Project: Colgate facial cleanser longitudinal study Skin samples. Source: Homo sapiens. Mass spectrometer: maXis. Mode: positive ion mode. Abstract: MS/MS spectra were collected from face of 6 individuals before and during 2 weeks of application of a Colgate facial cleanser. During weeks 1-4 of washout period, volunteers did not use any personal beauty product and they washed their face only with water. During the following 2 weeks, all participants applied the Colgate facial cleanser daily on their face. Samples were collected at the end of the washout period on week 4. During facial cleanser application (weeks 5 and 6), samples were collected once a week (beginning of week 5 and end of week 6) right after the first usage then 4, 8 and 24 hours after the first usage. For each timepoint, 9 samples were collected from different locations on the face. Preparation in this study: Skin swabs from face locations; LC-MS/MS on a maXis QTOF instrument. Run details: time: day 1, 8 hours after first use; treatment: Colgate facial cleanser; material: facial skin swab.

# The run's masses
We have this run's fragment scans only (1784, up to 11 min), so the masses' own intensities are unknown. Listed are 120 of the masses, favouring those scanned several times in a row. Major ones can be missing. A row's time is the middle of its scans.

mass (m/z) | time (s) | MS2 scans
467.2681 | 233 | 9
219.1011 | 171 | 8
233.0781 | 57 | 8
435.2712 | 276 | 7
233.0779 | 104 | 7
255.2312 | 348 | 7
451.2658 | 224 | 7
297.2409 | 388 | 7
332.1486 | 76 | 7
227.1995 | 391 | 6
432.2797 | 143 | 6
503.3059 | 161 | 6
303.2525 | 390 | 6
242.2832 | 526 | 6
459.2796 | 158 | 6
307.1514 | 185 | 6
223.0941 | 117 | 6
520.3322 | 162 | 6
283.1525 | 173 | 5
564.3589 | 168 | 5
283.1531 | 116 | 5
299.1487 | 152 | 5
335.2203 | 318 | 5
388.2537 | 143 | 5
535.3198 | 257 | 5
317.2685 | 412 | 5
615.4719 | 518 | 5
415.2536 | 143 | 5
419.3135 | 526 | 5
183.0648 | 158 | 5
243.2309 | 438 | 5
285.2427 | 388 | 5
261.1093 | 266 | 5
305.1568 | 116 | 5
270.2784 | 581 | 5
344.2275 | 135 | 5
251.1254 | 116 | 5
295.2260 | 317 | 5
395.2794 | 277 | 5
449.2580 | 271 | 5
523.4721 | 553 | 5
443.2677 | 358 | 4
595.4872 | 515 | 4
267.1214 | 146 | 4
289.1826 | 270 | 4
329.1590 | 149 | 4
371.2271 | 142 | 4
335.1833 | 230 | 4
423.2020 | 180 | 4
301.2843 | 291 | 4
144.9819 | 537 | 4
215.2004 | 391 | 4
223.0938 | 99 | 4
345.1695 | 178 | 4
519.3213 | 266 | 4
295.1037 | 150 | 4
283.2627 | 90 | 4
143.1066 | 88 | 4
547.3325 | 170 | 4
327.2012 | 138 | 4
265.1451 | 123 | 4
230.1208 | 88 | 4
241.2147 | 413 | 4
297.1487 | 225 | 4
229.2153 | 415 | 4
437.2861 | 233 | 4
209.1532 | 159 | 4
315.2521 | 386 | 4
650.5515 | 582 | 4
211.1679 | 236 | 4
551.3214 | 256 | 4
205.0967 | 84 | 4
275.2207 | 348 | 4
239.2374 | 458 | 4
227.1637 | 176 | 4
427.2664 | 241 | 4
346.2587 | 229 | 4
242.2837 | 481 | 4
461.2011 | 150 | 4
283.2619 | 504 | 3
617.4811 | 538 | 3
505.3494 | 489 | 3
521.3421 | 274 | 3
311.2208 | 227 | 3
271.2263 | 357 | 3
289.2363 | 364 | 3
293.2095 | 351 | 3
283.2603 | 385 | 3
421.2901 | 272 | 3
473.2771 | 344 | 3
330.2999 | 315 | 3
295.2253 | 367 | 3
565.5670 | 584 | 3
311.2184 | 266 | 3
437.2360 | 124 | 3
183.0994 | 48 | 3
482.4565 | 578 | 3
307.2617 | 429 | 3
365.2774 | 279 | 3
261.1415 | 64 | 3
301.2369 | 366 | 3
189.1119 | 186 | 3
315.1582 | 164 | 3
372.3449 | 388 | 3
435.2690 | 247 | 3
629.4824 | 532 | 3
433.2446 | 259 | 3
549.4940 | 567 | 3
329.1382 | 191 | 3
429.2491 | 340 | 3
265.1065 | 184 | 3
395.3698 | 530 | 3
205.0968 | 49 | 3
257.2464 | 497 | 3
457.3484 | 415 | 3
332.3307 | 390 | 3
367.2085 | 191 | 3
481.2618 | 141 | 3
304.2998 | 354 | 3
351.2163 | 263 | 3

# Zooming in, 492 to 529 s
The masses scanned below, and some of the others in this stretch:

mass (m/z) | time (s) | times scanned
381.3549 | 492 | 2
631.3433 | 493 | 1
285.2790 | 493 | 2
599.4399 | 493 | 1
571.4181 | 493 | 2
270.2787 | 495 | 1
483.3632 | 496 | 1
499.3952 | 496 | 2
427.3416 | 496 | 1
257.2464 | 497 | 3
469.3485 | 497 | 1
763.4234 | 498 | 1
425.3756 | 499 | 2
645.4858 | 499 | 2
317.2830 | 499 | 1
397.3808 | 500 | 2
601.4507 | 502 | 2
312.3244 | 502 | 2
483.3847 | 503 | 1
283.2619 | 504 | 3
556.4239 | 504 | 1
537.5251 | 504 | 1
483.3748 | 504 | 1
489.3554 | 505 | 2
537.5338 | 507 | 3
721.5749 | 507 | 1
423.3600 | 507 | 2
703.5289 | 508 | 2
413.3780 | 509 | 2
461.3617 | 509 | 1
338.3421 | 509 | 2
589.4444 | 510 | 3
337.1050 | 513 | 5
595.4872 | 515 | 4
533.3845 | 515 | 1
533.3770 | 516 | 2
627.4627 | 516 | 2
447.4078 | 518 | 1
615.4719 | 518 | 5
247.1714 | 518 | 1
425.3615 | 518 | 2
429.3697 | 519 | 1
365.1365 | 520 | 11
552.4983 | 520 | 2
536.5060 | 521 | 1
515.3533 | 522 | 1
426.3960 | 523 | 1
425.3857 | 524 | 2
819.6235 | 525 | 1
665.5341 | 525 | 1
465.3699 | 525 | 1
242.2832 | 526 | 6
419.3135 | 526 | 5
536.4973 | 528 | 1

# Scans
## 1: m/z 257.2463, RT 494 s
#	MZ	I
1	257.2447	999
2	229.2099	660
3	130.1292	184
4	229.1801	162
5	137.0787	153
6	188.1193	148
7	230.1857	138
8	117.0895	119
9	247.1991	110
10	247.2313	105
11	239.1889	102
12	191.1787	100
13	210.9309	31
Best ion formula, uncertain: C16H33O2+.

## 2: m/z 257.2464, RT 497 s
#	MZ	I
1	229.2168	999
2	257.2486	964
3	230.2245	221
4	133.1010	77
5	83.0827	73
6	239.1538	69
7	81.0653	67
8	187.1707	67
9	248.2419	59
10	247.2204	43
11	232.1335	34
Tentatively Ethyl myristate, CCCCCCCCCCCCCC(=O)OCC or a related isomer (C16H32O2, [M+H]+). Confidence 0.65. Likely class: Fatty Acyls.
Peaks: 229.2168 C14H29O2+ | 257.2486 C16H33O2+ precursor

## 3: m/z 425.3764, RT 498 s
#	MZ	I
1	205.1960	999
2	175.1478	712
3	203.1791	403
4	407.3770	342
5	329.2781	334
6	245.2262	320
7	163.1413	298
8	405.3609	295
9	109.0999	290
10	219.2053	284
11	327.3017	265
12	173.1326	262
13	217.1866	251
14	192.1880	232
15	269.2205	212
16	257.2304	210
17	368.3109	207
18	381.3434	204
Best ion formula, uncertain: C30H49O+.

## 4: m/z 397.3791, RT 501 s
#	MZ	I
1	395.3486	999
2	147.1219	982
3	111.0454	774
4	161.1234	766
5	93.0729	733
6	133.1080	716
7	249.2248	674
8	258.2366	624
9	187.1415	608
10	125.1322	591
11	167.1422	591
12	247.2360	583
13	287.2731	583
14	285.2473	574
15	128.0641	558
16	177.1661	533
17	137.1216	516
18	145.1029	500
Best ion formula, uncertain: C29H49+. A better scan would help confirm this. Some main peaks are unassigned, so the spectrum may be mixed.

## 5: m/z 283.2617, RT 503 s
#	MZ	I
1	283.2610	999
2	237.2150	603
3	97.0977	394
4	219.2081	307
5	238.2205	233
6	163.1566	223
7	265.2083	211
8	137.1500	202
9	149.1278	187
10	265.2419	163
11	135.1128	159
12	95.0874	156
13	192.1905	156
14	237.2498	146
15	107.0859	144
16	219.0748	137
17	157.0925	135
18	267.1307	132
Best ion formula, uncertain: C18H35O2+. Some main peaks are unassigned, so the spectrum may be mixed.

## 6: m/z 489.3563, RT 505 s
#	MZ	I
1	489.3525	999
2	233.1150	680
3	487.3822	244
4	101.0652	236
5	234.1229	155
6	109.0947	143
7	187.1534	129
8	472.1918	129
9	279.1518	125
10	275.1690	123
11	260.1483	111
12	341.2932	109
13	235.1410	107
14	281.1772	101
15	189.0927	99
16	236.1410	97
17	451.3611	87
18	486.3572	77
Best ion formula, uncertain: C30H49O5+.

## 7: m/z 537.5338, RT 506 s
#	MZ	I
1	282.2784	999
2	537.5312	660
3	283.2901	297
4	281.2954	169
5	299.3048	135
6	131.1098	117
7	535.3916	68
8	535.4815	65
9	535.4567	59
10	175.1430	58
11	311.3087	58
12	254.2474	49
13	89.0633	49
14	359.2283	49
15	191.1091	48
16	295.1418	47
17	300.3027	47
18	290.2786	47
Best ion formula, uncertain: C34H69N2O2+. Confidence 0.60.
Candidates for C34H68N2O2 [M+H]+, with the chance of each: N-[2-(hexadecanoylamino)ethyl]hexadecanamide, CCCCCCCCCCCCCCCC(=O)NCCNC(=O)CCCCCCCCCCCCCCC 29% | 2-hexyl-N-[2-(2-hexyldecanoylamino)ethyl]decanamide, CCCCCCCCC(CCCCCC)C(=O)NCCNC(=O)C(CCCCCC)CCCCCCCC 4% | none of these 67%
Peaks: 175.1430 C8H19N2O2+ | 254.2474 C16H32NO+ | 281.2954 C18H37N2+ | 282.2784 C18H36NO+ | 299.3048 C18H39N2O+ | 537.5312 C34H69N2O2+ precursor

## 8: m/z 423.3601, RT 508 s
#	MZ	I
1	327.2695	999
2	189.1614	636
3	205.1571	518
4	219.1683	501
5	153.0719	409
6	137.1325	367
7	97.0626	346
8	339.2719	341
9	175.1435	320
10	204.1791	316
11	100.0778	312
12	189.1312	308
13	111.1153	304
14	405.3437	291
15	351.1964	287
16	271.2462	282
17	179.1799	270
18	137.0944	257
Best ion formula, uncertain: C30H47O+. Some main peaks are unassigned, so the spectrum may be mixed.

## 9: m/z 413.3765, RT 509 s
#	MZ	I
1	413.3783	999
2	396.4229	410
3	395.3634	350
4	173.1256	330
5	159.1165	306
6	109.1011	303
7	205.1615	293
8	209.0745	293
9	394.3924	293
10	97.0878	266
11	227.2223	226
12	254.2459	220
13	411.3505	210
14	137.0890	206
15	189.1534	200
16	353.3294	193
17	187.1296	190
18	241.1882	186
Best ion formula, uncertain: C29H49O+. Some main peaks are unassigned, so the spectrum may be mixed.

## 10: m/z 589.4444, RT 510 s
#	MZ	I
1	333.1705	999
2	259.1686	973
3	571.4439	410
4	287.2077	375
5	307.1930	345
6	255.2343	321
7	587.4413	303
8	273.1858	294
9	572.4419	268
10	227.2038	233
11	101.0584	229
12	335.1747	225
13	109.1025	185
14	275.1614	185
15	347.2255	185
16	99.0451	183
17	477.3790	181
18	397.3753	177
Best ion formula, uncertain: C36H61O6+.

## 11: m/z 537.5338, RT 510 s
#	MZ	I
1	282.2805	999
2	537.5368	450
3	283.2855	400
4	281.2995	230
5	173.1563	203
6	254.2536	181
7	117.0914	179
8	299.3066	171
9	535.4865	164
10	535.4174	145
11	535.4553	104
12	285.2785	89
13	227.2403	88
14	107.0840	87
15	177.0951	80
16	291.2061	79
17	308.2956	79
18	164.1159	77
Best ion formula, uncertain: C34H69N2O2+. Confidence 0.57.
Candidates for C34H68N2O2 [M+H]+, with the chance of each: N-[2-(hexadecanoylamino)ethyl]hexadecanamide, CCCCCCCCCCCCCCCC(=O)NCCNC(=O)CCCCCCCCCCCCCCC 20% | 2-hexyl-N-[2-(2-hexyldecanoylamino)ethyl]decanamide, CCCCCCCCC(CCCCCC)C(=O)NCCNC(=O)C(CCCCCC)CCCCCCCC 4% | none of these 76%
Peaks: 117.0914 C6H13O2+ | 282.2805 C18H36NO+ | 285.2785 C18H37O2+ | 299.3066 C18H39N2O+ | 308.2956 C20H38NO+ | 537.5368 C34H69N2O2+ precursor

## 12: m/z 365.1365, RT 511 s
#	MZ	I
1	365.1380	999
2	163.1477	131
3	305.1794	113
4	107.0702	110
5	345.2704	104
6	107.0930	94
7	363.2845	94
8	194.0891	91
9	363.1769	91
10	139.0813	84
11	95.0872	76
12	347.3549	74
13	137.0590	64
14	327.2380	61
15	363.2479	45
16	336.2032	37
Best ion formula, uncertain: C20H22NaO5+. Another ion of the same compound would help confirm this.

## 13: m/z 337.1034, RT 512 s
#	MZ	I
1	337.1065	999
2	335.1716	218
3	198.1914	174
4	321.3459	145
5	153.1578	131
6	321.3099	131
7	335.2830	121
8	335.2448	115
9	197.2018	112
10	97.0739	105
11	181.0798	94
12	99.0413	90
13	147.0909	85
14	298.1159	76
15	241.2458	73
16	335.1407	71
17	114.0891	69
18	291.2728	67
Best ion formula, uncertain: C18H18NaO5+. A better scan would help confirm this.

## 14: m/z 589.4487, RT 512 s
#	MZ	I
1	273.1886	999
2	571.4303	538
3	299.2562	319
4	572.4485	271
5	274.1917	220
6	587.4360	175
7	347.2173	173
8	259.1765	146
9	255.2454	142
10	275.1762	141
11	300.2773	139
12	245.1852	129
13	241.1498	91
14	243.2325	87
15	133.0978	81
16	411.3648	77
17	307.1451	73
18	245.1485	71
Best ion formula, uncertain: C36H61O6+. A better scan would help confirm this.

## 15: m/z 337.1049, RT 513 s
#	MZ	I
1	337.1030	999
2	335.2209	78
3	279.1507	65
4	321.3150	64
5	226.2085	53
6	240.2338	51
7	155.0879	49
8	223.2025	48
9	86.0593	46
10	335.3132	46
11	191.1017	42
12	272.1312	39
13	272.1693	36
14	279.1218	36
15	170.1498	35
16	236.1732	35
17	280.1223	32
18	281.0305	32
Best ion formula, uncertain: C18H18NaO5+. A better scan would help confirm this.

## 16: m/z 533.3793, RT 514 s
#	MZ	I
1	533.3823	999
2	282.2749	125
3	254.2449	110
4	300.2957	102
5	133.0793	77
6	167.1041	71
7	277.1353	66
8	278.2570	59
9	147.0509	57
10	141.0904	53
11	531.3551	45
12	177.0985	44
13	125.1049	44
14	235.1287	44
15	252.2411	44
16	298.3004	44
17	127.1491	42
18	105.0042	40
Small ions: 127.1491 C9H19+. No confident formula. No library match.

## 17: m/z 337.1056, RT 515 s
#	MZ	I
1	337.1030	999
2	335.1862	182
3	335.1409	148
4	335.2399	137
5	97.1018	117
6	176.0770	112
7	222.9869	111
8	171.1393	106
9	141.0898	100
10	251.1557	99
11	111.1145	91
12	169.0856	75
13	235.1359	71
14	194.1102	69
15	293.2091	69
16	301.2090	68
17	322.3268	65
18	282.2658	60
Best ion formula, uncertain: C18H18NaO5+. A better scan would help confirm this.

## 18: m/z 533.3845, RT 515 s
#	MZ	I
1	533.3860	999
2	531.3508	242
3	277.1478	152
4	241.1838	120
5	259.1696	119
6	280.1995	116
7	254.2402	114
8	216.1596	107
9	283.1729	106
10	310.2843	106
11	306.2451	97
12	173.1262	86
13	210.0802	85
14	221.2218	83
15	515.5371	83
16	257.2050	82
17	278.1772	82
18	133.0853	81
No confident formula. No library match.

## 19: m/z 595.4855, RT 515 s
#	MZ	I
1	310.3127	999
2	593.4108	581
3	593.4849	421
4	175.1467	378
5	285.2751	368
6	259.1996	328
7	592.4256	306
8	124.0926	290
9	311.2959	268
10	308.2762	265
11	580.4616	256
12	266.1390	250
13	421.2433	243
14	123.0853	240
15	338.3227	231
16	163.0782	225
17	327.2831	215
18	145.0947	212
No confident formula. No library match.

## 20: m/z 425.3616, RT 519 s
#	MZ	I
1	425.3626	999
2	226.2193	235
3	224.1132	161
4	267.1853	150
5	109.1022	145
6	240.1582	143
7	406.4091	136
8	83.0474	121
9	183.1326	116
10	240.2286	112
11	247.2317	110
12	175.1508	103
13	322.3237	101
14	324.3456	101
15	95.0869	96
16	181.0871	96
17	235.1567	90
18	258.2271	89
Best ion formula, uncertain: C26H49O4+. A better scan would help confirm this.

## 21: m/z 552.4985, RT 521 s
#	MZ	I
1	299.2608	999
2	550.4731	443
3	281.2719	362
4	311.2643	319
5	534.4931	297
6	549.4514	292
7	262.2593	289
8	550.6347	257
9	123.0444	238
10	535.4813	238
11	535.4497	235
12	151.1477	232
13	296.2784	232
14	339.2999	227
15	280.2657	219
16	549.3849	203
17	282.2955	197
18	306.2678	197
Best ion formula, uncertain: C34H66NO4+.

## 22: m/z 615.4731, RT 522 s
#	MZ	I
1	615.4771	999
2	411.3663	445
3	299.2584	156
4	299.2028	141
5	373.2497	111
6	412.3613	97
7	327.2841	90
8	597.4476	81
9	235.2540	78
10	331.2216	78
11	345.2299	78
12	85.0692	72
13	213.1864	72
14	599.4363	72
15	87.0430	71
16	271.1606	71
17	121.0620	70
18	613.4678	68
Small ions: 87.0430 C4H7O2+. No confident formula. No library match.

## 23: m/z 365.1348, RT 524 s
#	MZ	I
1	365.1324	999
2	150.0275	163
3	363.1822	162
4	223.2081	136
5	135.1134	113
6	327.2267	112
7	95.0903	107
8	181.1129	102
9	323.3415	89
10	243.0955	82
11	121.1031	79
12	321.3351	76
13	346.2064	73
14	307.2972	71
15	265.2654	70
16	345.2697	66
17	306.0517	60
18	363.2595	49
Best ion formula, uncertain: C20H22NaO5+. Another ion of the same compound would help confirm this.

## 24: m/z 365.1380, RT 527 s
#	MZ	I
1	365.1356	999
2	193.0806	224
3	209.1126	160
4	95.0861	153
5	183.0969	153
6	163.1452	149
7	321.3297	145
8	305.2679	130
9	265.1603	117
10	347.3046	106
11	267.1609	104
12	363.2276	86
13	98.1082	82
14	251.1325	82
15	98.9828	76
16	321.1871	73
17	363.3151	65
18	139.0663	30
Best ion formula, uncertain: C20H22NaO5+. Another ion of the same compound would help confirm this.

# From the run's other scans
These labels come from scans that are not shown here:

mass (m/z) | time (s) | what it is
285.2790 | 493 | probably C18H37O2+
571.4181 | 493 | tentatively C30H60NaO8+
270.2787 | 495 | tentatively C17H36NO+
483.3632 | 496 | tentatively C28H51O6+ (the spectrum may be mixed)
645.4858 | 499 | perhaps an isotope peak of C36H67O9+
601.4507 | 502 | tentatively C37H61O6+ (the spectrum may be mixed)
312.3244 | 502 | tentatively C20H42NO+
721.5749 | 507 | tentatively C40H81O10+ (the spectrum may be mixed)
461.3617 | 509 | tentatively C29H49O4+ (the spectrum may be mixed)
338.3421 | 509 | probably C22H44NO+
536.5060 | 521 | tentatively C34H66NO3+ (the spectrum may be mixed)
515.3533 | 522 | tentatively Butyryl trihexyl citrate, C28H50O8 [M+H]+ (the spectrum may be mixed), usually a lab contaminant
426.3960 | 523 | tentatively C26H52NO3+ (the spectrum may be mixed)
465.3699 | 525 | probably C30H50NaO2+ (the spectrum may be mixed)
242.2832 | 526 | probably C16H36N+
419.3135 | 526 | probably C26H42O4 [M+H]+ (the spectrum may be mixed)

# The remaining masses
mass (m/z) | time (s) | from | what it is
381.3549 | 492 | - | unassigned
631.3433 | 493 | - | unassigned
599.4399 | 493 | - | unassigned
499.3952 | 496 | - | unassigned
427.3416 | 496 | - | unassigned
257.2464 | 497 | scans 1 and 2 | tentatively Ethyl myristate or an isomer, C16H32O2 [M+H]+
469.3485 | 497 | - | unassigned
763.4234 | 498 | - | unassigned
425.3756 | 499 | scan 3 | tentatively C30H49O+
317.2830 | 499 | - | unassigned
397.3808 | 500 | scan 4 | tentatively C29H49+ (the spectrum may be mixed)
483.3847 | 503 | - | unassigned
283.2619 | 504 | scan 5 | tentatively C18H35O2+ (the spectrum may be mixed)
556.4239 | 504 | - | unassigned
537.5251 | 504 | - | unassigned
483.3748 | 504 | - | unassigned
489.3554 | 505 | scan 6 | tentatively C30H49O5+
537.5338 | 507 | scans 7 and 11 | tentatively C34H69N2O2+
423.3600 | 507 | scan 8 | tentatively C30H47O+ (the spectrum may be mixed)
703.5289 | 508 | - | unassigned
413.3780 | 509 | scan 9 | tentatively C29H49O+ (the spectrum may be mixed)
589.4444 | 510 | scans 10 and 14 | tentatively C36H61O6+
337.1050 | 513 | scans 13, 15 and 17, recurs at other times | tentatively C18H18NaO5+ (perhaps background, or a peak's tail)
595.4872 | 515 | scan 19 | unassigned
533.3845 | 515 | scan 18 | unassigned
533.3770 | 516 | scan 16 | unassigned
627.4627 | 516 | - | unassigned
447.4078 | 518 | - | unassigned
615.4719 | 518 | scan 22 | unassigned
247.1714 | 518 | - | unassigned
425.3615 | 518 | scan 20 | tentatively C26H49O4+
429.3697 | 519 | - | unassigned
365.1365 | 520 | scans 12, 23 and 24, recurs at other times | tentatively C20H22NaO5+ (perhaps background, or a peak's tail)
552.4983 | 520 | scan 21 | tentatively C34H66NO4+
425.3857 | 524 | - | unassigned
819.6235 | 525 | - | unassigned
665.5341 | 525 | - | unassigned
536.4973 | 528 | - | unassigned